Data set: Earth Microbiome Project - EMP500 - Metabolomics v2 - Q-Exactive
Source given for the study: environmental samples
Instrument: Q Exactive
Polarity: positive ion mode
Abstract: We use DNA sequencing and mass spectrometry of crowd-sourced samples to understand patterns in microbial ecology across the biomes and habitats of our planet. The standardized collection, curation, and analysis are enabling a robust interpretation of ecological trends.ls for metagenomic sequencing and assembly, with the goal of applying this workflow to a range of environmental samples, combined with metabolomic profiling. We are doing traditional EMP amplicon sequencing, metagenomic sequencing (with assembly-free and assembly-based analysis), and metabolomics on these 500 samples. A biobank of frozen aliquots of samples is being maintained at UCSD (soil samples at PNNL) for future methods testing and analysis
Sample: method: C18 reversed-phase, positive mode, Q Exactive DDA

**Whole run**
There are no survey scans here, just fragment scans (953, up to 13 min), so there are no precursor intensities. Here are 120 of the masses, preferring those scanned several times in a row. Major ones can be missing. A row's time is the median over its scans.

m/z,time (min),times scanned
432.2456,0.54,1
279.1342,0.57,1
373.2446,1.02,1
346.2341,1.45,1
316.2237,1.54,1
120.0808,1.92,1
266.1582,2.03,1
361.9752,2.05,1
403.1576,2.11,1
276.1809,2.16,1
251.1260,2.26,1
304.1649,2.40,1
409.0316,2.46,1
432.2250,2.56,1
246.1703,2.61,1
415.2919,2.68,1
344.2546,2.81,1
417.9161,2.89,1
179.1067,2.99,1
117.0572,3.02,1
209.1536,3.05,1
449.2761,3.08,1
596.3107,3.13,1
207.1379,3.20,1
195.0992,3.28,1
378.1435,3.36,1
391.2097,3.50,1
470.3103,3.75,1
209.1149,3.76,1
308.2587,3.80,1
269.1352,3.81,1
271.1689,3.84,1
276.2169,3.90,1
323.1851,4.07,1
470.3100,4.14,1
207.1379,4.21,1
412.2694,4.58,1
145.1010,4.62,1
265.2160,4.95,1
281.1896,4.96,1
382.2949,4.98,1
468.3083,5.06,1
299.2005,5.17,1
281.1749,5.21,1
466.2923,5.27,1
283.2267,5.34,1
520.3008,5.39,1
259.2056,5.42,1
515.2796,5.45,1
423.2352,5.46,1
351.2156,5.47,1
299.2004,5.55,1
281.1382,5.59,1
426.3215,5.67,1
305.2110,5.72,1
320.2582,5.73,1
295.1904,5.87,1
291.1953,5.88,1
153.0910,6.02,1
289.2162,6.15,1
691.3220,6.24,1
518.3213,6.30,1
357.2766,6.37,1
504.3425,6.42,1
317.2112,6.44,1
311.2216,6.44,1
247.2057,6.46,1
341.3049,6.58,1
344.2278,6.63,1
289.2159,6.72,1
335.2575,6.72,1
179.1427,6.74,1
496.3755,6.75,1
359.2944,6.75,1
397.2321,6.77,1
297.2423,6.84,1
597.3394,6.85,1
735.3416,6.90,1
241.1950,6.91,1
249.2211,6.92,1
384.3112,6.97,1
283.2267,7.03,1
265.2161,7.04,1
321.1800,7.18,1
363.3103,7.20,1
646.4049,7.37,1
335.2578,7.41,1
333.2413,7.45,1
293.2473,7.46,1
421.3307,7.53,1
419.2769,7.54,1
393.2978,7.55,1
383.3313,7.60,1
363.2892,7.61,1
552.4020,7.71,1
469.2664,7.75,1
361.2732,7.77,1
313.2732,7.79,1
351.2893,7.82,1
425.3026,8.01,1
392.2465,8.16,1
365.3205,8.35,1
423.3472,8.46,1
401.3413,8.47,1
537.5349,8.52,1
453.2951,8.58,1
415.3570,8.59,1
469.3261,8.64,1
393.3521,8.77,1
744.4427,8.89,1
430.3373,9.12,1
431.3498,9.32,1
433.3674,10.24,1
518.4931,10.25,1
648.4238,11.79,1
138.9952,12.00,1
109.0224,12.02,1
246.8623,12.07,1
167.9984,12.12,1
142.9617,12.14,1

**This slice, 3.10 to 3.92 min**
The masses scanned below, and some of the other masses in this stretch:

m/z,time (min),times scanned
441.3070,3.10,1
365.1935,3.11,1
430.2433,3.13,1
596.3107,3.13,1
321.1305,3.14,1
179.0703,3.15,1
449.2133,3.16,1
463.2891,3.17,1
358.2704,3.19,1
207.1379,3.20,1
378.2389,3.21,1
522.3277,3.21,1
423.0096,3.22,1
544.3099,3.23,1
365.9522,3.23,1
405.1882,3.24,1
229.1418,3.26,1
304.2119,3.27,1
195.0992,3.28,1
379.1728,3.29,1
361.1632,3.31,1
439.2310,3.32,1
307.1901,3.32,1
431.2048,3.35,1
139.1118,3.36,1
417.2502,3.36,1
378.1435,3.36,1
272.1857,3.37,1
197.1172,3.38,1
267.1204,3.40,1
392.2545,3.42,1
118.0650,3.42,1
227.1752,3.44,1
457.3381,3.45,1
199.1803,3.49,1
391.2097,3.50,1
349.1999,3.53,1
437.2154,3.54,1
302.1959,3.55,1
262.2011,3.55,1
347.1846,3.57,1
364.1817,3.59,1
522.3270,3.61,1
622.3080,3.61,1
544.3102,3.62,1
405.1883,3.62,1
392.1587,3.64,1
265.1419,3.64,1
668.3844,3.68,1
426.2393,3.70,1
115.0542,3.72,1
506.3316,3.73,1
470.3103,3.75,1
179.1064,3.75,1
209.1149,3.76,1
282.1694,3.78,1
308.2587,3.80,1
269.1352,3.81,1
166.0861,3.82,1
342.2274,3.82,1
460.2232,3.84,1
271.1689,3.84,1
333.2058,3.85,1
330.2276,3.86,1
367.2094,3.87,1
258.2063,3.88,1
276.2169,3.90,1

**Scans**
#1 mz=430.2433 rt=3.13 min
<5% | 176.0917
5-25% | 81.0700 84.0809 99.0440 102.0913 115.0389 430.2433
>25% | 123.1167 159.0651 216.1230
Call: The ion is C21H36NO8+.
Annotated peaks: 81.0700: C6H9+ | 84.0809: C5H10N+ | 99.0440: C5H7O2+ | 102.0913: C5H12NO+ | 115.0389: C5H7O3+ | 123.1167: C9H15+ | 159.0651: C7H11O4+ | 176.0917: C7H14NO4+ | 216.1230: C10H18NO4+ | 430.2433: C21H36NO8+ precursor

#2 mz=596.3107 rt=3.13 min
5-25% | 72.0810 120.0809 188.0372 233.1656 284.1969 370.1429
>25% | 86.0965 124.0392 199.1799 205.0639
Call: Tentative composition C28H46N5O7S+.
Annotated peaks: 72.0810: C4H10N+ | 86.0965: C5H12N+ | 120.0809: C8H10N+ | 124.0392: C6H6NO2+ | 188.0372: C7H10NO3S+ | 199.1799: C11H23N2O+ | 233.1656: C14H21N2O+ | 284.1969: C14H26N3O3+ | 370.1429: C16H24N3O5S+

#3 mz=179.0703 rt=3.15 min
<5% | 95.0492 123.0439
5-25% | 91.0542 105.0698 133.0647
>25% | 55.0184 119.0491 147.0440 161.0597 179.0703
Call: Coniferyl aldehyde, C10H10O3, [M+H]+, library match (level 2). SMILES Oc1ccc(C=CC=O)cc1OC.
Annotated peaks: 55.0184: C3H3O+ | 91.0542: C7H7+ benzyl/tropylium | 95.0492: C6H7O+ (loss of C4H4O2) | 105.0698: C8H9+ (loss of C2H2O3) | 119.0491: C8H7O+ (loss of C2H4O2) | 123.0439: C7H7O2+ (piece *c1ccc(O)c(OC)c1) | 133.0647: C9H9O+ (loss of CH2O2) | 147.0440: C9H7O2+ coumaroyl acylium | 161.0597: C10H9O2+ (loss of H2O) | 179.0703: C10H11O3+ precursor

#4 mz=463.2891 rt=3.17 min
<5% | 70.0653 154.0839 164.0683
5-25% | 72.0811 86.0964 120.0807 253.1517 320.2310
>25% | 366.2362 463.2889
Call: C22H40N4NaO5+; most likely C22H40N4O5 as [M+Na]+. No structure assigned.
Annotated peaks: 70.0653: C4H8N+ | 72.0811: C4H10N+ | 86.0964: C5H12N+ | 120.0807: C8H10N+ | 154.0839: C6H13NNaO2+ | 164.0683: C7H11NNaO2+ | 253.1517: C11H22N2NaO3+ | 320.2310: C16H31N3NaO2+ | 366.2362: C17H33N3NaO4+ (loss of C5H7NO) | 463.2889: C22H40N4NaO5+ precursor

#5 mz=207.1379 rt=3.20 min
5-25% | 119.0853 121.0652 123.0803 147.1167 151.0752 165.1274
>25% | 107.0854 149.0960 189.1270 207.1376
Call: C13H19O2+; most likely C13H18O2 as [M+H]+. No structure assigned.
Possible structures for C13H18O2 [M+H]+ (probability): 4-Oxo-b-ionone, CC(=O)C=CC1=C(C)C(=O)CCC1(C)C: 7% | CC1=CCC2(O1)C(C)=CC(=O)CC2(C)C: 6% | 3,5,5-trimethyl-4-[(E)-3-oxobut-1-enyl]cyclohex-3-en-1-one, CC(=O)C=CC1=C(C)CC(=O)CC1(C)C: 5% | other: 82%
Annotated peaks: 107.0854: C8H11+ | 119.0853: C9H11+ (loss of C4H8O2) | 121.0652: C8H9O+ (loss of C5H10O) | 123.0803: C8H11O+ (loss of C5H8O) | 147.1167: C11H15+ (loss of C2H4O2) | 149.0960: C10H13O+ (loss of C3H6O) | 151.0752: C9H11O2+ (loss of C4H8) | 165.1274: C11H17O+ (loss of C2H2O) | 189.1270: C13H17O+ (loss of H2O) | 207.1376: C13H19O2+ precursor

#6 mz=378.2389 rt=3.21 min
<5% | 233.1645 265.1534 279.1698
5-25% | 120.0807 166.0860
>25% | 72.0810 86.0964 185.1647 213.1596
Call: C20H32N3O4+; most likely C20H31N3O4 as [M+H]+. No structure assigned. Likely class: Polypeptides.
Possible structures for C20H31N3O4 [M+H]+ (probability): Ile-Val-Phe, CCC(C)C(N)C(=O)NC(C(=O)NC(Cc1ccccc1)C(=O)O)C(C)C: 44% | Leu-Val-Phe, CC(C)CC(N)C(=O)NC(C(=O)NC(Cc1ccccc1)C(=O)O)C(C)C: 4% | Val-Ile-Phe, CCC(C)C(NC(=O)C(N)C(C)C)C(=O)NC(Cc1ccccc1)C(=O)O: 3% | other: 49%
Annotated peaks: 72.0810: C4H10N+ | 86.0964: C5H12N+ | 120.0807: C8H10N+ | 166.0860: C9H12NO2+ | 185.1647: C10H21N2O+ | 213.1596: C11H21N2O2+

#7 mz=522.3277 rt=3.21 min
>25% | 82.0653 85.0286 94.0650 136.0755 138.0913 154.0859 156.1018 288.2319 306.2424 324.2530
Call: Small ions: 156.1018 C8H14NO2+, 154.0859 C8H12NO2+, 138.0913 C8H12NO+, 136.0755 C8H10NO+, 94.0650 C6H8N+, 85.0286 C4H5O2+, 82.0653 C5H8N+.

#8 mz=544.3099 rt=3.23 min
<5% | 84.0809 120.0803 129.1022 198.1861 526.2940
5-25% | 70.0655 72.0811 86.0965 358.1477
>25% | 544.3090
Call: Small ions: 129.1022 C6H13N2O+, 120.0803 C8H10N+, 86.0965 C5H12N+, 84.0809 C5H10N+, 72.0811 C4H10N+, 70.0655 C4H8N+.

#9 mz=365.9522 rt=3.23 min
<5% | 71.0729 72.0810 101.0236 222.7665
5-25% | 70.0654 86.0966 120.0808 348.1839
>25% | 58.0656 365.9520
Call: Small ions: 120.0808 C8H10N+, 86.0966 C5H12N+, 70.0654 C4H8N+, 58.0656 C3H8N+.

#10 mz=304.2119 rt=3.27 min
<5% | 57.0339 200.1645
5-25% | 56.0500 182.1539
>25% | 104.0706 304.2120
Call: Tentative composition C15H30NO5+.
Annotated peaks: 56.0500: C3H6N+ | 104.0706: C4H10NO2+ | 182.1539: C11H20NO+ | 200.1645: C11H22NO2+ | 304.2120: C15H30NO5+ precursor

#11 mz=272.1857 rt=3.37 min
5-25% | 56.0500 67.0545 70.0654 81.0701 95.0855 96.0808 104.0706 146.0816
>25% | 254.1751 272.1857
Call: The ion is C14H26NO4+.
Annotated peaks: 56.0500: C3H6N+ | 67.0545: C5H7+ | 70.0654: C4H8N+ | 81.0701: C6H9+ | 95.0855: C7H11+ | 96.0808: C6H10N+ | 104.0706: C4H10NO2+ | 146.0816: C6H12NO3+ | 254.1751: C14H24NO3+ (loss of H2O) | 272.1857: C14H26NO4+ precursor

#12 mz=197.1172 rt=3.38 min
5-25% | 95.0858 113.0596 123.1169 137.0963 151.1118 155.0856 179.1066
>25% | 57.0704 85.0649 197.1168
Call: The ion is C11H17O3+.
Annotated peaks: 57.0704: C4H9+ | 85.0649: C5H9O+ | 95.0858: C7H11+ | 113.0596: C6H9O2+ (loss of C5H8O) | 123.1169: C9H15+ (loss of C2H2O3) | 137.0963: C9H13O+ (loss of C2H4O2) | 151.1118: C10H15O+ (loss of CH2O2) | 179.1066: C11H15O2+ (loss of H2O) | 197.1168: C11H17O3+ precursor

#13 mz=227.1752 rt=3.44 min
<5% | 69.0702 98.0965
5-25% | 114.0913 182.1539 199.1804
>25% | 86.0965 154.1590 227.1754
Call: The ion is C12H23N2O2+.
Annotated peaks: 69.0702: C5H9+ | 86.0965: C5H12N+ | 114.0913: C6H12NO+ | 154.1590: C10H20N+ (loss of C2H3NO2) | 182.1539: C11H20NO+ (loss of CH3NO) | 199.1804: C11H23N2O+ (loss of CO) | 227.1754: C12H23N2O2+ precursor

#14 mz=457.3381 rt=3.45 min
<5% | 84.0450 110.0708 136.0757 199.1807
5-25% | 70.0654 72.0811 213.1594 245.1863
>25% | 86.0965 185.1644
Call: The ion is C23H45N4O5+.
Annotated peaks: 70.0654: C4H8N+ | 72.0811: C4H10N+ | 86.0965: C5H12N+ | 185.1644: C10H21N2O+ | 199.1807: C11H23N2O+ | 213.1594: C11H21N2O2+ | 245.1863: C12H25N2O3+

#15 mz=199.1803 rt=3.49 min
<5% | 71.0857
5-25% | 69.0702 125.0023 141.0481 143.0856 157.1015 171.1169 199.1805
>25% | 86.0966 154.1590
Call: The ion is C11H23N2O+. May be an in-source fragment.
Annotated peaks: 69.0702: C5H9+ | 71.0857: C5H11+ | 86.0966: C5H12N+ | 154.1590: C10H20N+ (loss of CH3NO) | 199.1805: C11H23N2O+ precursor

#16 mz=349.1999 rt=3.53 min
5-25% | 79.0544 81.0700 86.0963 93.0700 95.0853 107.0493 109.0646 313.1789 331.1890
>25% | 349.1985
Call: Mass differences fit H2O to 331.1890, 2 H2O to 313.1789. Small ions: 109.0646 C7H9O+, 107.0493 C7H7O+, 95.0853 C7H11+, 93.0700 C7H9+, 86.0963 C5H12N+, 81.0700 C6H9+, 79.0544 C6H7+.

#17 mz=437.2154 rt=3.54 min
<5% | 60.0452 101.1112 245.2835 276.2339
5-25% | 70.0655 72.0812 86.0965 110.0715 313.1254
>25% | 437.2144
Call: Small ions: 110.0715 C5H8N3+, 86.0965 C5H12N+, 72.0812 C4H10N+, 70.0655 C4H8N+.

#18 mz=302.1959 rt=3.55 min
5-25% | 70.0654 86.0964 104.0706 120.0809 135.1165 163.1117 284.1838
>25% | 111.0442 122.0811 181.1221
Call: Tentative composition C15H28NO5+.
Annotated peaks: 70.0654: C4H8N+ | 86.0964: C5H12N+ | 104.0706: C4H10NO2+ | 111.0442: C6H7O2+ | 120.0809: C8H10N+ | 122.0811: C4H12NO3+ | 135.1165: C10H15+ | 163.1117: C11H15O+ | 181.1221: C11H17O2+

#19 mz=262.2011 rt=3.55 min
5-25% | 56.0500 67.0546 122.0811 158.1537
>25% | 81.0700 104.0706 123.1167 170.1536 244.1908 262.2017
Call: C13H28NO4+; most likely C13H27NO4 as [M+H]+. No structure assigned.
Possible structures for C13H27NO4 [M+H]+ (probability): N-[1,3-dihydroxy-2-(hydroxymethyl)propan-2-yl]nonanamide, CCCCCCCCC(=O)NC(CO)(CO)CO: 16% | CCCCCCCCC(=O)OCC(N)(CO)CO (in silico): 4% | other: 80%
Annotated peaks: 56.0500: C3H6N+ | 67.0546: C5H7+ | 81.0700: C6H9+ | 104.0706: C4H10NO2+ | 122.0811: C4H12NO3+ | 123.1167: C9H15+ | 158.1537: C9H20NO+ | 170.1536: C10H20NO+ (loss of C3H8O3) | 244.1908: C13H26NO3+ (loss of H2O) | 262.2017: C13H28NO4+ precursor

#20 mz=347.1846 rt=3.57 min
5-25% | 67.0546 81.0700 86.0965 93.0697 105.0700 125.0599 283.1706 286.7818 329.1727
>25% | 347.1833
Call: Small ions: 125.0599 C7H9O2+, 105.0700 C8H9+, 93.0697 C7H9+, 86.0965 C5H12N+, 81.0700 C6H9+, 67.0546 C5H7+.

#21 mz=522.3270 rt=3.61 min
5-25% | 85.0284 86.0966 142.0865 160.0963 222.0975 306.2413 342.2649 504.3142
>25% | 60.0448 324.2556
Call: C25H48NO10+; most likely C25H47NO10 as [M+H]+. No structure assigned.
Annotated peaks: 60.0448: C2H6NO+ | 85.0284: C4H5O2+ | 86.0966: C5H12N+ | 142.0865: C7H12NO2+ | 160.0963: C7H14NO3+ | 222.0975: C8H16NO6+

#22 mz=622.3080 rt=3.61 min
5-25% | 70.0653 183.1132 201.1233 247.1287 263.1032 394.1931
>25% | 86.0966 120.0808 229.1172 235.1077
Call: C29H44N5O10+; most likely C29H43N5O10 as [M+H]+. No structure assigned.
Annotated peaks: 70.0653: C4H8N+ | 86.0966: C5H12N+ | 120.0808: C8H10N+ | 183.1132: C9H15N2O2+ | 201.1233: C9H17N2O3+ | 229.1172: C8H15N5O3+• | 235.1077: C12H15N2O3+ | 247.1287: C10H19N2O5+ | 263.1032: C13H15N2O4+ | 394.1931: C14H28N5O8+

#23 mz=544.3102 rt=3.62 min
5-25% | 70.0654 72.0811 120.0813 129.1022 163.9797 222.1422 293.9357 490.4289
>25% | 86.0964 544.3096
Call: Appears at about the same time as scan 21, and together they fit one molecule, C25H47NO10, as [M+H]+ there and [M+Na]+ here. The ion is then C25H47NNaO10+.
Annotated peaks: 70.0654: C4H8N+ | 72.0811: C4H10N+ | 86.0964: C5H12N+ | 120.0813: C8H10N+ | 544.3096: C25H47NNaO10+ precursor

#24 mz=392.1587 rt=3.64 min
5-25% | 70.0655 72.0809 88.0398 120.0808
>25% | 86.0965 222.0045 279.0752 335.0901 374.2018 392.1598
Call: Small ions: 120.0808 C8H10N+, 86.0965 C5H12N+, 72.0809 C4H10N+, 70.0655 C4H8N+.

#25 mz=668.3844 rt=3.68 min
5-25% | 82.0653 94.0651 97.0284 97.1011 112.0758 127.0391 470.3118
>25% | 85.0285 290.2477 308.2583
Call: C31H58NO14+; most likely C31H57NO14 as [M+H]+. No structure assigned.
Annotated peaks: 82.0653: C5H8N+ | 85.0285: C4H5O2+ | 94.0651: C6H8N+ | 97.0284: C5H5O2+ | 97.1011: C7H13+ | 112.0758: C6H10NO+ | 127.0391: C6H7O3+ | 290.2477: C19H32NO+ | 308.2583: C19H34NO2+ | 470.3118: C25H44NO7+

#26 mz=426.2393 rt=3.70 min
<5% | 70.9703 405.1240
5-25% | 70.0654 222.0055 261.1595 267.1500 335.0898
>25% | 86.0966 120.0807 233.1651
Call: C24H32N3O4+; most likely C24H31N3O4 as [M+H]+. No structure assigned.
Possible structures for C24H31N3O4 [M+H]+ (probability): Phe-Leu-Phe, CC(C)CC(NC(=O)C(N)Cc1ccccc1)C(=O)NC(Cc1ccccc1)C(=O)O: 25% | Leu-Phe-Phe, CC(C)CC(N)C(=O)NC(Cc1ccccc1)C(=O)NC(Cc1ccccc1)C(=O)O: 14% | Phe-Phe-Leu, CC(C)CC(NC(=O)C(Cc1ccccc1)NC(=O)C(N)Cc1ccccc1)C(=O)O: 4% | Phe-Ile-Phe, CCC(C)C(NC(=O)C(N)Cc1ccccc1)C(=O)NC(Cc1ccccc1)C(=O)O: 3% | other: 54%
Annotated peaks: 70.0654: C4H8N+ | 86.0966: C5H12N+ | 120.0807: C8H10N+ | 233.1651: C14H21N2O+ | 261.1595: C15H21N2O2+ | 267.1500: C17H19N2O+

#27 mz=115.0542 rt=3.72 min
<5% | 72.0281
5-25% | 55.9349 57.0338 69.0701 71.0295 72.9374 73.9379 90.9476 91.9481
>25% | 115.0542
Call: Reads as inorganic or metal-containing ion. This scan alone may not settle the call.

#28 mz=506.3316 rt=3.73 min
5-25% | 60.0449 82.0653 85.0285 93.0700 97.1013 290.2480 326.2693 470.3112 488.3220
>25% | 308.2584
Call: C25H48NO9+; most likely C25H47NO9 as [M+H]+. No structure assigned.
Annotated peaks: 60.0449: C2H6NO+ | 82.0653: C5H8N+ | 85.0285: C4H5O2+ | 93.0700: C7H9+ | 97.1013: C7H13+ | 308.2584: C19H34NO2+ | 326.2693: C19H36NO3+ | 470.3112: C25H44NO7+ (loss of 2 H2O) | 488.3220: C25H46NO8+ (loss of H2O)

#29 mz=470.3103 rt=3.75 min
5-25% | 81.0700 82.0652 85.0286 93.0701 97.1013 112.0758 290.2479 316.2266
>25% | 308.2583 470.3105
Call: Comes out with scan 28, and together they fit one molecule, C25H47NO9, as [M+H]+ there and [M+H-2H2O]+ here. So this ion is probably C25H44NO7+.
Annotated peaks: 81.0700: C6H9+ | 82.0652: C5H8N+ | 85.0286: C4H5O2+ | 93.0701: C7H9+ | 97.1013: C7H13+ | 112.0758: C6H10NO+ | 290.2479: C19H32NO+ | 308.2583: C19H34NO2+ | 470.3105: C25H44NO7+ precursor

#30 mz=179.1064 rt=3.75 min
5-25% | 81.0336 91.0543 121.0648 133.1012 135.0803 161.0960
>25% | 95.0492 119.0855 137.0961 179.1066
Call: The ion is C11H15O2+.
Annotated peaks: 81.0336: C5H5O+ (loss of C6H10O) | 91.0543: C7H7+ (loss of C4H8O2) | 95.0492: C6H7O+ (loss of C5H8O) | 119.0855: C9H11+ (loss of C2H4O2) | 121.0648: C8H9O+ (loss of C3H6O) | 133.1012: C10H13+ (loss of CH2O2) | 135.0803: C9H11O+ (loss of C2H4O) | 137.0961: C9H13O+ (loss of C2H2O) | 161.0960: C11H13O+ (loss of H2O) | 179.1066: C11H15O2+ precursor

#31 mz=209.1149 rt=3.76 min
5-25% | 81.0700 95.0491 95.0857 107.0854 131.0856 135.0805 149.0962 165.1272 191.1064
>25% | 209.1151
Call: Tentative composition C10H18NaO3+. This spectrum alone may not be enough to confirm it.
Annotated peaks: 81.0700: C6H9+ | 95.0491: C6H7O+ | 95.0857: C7H11+ | 107.0854: C8H11+ | 131.0856: C10H11+ | 135.0805: C9H11O+ | 149.0962: C10H13O+ | 209.1151: C10H18NaO3+ precursor

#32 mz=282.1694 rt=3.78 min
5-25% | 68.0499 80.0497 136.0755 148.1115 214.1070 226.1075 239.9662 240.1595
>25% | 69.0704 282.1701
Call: Mass differences fit C2H2O to 240.1595, C4H8 to 226.1075, C5H8 to 214.1070. Small ions: 136.0755 C8H10NO+, 80.0497 C5H6N+, 68.0499 C4H6N+.

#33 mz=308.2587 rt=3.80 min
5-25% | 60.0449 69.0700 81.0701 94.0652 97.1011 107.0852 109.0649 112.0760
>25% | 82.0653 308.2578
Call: The ion is C19H34NO2+.
Annotated peaks: 60.0449: C2H6NO+ | 69.0700: C5H9+ | 81.0701: C6H9+ | 82.0653: C5H8N+ | 94.0652: C6H8N+ | 97.1011: C7H13+ | 107.0852: C8H11+ | 109.0649: C7H9O+ | 112.0760: C6H10NO+ | 308.2578: C19H34NO2+ precursor

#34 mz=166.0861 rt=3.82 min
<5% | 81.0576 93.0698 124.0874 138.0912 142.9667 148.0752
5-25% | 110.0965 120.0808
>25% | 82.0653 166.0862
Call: The ion is C9H12NO2+.
Annotated peaks: 82.0653: C5H8N+ (loss of C4H4O2) | 93.0698: C7H9+ (loss of C2H3NO2) | 110.0965: C7H12N+ (loss of C2O2) | 120.0808: C8H10N+ (loss of CH2O2) | 138.0912: C8H12NO+ (loss of CO) | 148.0752: C9H10NO+ (loss of H2O) | 166.0862: C9H12NO2+ precursor

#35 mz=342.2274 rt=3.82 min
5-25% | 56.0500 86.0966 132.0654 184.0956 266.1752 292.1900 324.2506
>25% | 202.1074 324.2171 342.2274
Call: The ion is C18H32NO5+.
Annotated peaks: 56.0500: C3H6N+ | 86.0966: C5H12N+ | 132.0654: C5H10NO3+ | 202.1074: C9H16NO4+ | 266.1752: C15H24NO3+ (loss of C3H8O2) | 292.1900: C17H26NO3+ | 324.2171: C18H30NO4+ (loss of H2O) | 342.2274: C18H32NO5+ precursor

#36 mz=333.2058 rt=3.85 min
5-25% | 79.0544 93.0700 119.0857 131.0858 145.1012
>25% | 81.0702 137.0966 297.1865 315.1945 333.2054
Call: The ion is C20H29O4+.
Annotated peaks: 79.0544: C6H7+ | 81.0702: C6H9+ | 93.0700: C7H9+ | 119.0857: C9H11+ | 131.0858: C10H11+ | 137.0966: C9H13O+ | 145.1012: C11H13+ | 315.1945: C20H27O3+ (loss of H2O) | 333.2054: C20H29O4+ precursor

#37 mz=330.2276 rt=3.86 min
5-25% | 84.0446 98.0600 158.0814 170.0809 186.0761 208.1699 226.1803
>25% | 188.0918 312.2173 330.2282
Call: The ion is C17H32NO5+.
Annotated peaks: 84.0446: C4H6NO+ | 98.0600: C5H8NO+ | 158.0814: C7H12NO3+ | 170.0809: C8H12NO3+ | 186.0761: C8H12NO4+ | 188.0918: C8H14NO4+ | 208.1699: C13H22NO+ | 226.1803: C13H24NO2+ | 312.2173: C17H30NO4+ (loss of H2O) | 330.2282: C17H32NO5+ precursor

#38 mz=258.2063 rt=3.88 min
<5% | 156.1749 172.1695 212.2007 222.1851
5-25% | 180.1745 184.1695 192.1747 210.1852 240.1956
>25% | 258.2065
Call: The ion is C14H28NO3+.
Annotated peaks: 156.1749: C10H22N+ | 172.1695: C10H22NO+ (loss of C4H6O2) | 180.1745: C12H22N+ (loss of C2H6O3) | 184.1695: C11H22NO+ (loss of C3H6O2) | 192.1747: C13H22N+ | 210.1852: C13H24NO+ (loss of CH4O2) | 212.2007: C13H26NO+ (loss of CH2O2) | 222.1851: C14H24NO+ (loss of 2 H2O) | 240.1956: C14H26NO2+ (loss of H2O) | 258.2065: C14H28NO3+ precursor

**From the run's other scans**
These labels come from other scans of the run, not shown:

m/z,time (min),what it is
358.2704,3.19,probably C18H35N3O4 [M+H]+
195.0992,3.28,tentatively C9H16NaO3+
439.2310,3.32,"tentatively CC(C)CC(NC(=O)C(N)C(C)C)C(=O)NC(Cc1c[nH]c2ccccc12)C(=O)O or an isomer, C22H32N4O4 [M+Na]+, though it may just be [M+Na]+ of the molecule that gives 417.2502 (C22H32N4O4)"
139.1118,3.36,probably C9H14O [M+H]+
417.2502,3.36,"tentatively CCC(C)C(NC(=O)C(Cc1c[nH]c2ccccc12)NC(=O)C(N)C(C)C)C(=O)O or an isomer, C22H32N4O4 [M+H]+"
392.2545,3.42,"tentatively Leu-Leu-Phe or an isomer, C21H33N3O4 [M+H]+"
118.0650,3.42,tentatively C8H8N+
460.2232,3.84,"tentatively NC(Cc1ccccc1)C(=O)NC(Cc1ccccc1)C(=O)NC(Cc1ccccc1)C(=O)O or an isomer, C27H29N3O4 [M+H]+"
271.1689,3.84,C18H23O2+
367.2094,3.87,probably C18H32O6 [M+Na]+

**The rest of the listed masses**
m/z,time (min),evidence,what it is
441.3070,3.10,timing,probably [M+H]+ of the molecule that gives 463.2891 (C22H40N4O5)
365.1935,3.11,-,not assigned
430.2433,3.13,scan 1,C21H36NO8+
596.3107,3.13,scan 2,tentatively C28H46N5O7S+
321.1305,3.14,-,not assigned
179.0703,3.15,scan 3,"putatively Coniferyl aldehyde, C10H10O3 [M+H]+"
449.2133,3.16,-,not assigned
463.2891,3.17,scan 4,probably C22H40N4O5 [M+Na]+
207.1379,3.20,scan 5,probably C13H18O2 [M+H]+
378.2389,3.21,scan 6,probably C20H31N3O4 [M+H]+
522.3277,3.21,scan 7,not assigned
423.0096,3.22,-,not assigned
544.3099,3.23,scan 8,not assigned
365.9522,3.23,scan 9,not assigned
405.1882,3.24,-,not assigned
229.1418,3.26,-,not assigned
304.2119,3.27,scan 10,tentatively C15H30NO5+
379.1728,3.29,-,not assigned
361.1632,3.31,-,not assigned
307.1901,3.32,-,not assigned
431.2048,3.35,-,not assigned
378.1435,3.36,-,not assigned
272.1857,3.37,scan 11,C14H26NO4+
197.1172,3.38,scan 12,C11H17O3+
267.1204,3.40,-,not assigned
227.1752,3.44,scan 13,C12H23N2O2+
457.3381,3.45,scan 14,C23H45N4O5+
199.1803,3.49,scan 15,C11H23N2O+
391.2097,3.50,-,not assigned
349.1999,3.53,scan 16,not assigned
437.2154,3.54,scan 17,not assigned
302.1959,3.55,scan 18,tentatively C15H28NO5+
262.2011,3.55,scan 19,probably C13H27NO4 [M+H]+
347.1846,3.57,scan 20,not assigned
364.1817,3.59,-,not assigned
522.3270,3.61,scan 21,probably C25H47NO10 [M+H]+
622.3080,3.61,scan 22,probably C29H43N5O10 [M+H]+
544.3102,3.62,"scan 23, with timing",probably [M+Na]+ of the molecule that gives 522.3270 (C25H47NO10)
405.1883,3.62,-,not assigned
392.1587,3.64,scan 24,not assigned
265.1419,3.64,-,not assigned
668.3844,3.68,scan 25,probably C31H57NO14 [M+H]+
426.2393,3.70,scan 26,probably C24H31N3O4 [M+H]+
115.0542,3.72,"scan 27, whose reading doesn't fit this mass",not assigned
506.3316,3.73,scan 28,probably C25H47NO9 [M+H]+
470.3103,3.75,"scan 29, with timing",probably [M+H-2H2O]+ of the molecule that gives 506.3316 (C25H47NO9)
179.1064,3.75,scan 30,C11H15O2+
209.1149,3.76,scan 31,tentatively C10H18NaO3+
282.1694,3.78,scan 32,not assigned
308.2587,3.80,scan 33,C19H34NO2+
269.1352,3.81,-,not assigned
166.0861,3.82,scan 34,C9H12NO2+
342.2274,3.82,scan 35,C18H32NO5+
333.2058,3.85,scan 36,C20H29O4+
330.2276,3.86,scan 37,C17H32NO5+
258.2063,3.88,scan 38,C14H28NO3+
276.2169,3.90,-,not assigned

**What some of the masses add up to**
- At 3.17 min, 2 masses probably come from one molecule, C22H40N4O5: 463.2891 [M+Na]+ and 441.3070 [M+H]+.
- At 3.61 min, 2 masses probably come from one molecule, C25H47NO10: 522.3270 [M+H]+ and 544.3102 [M+Na]+.
- At 3.73 min, 2 masses probably come from one molecule, C25H47NO9: 506.3316 [M+H]+ and 470.3103 [M+H-2H2O]+.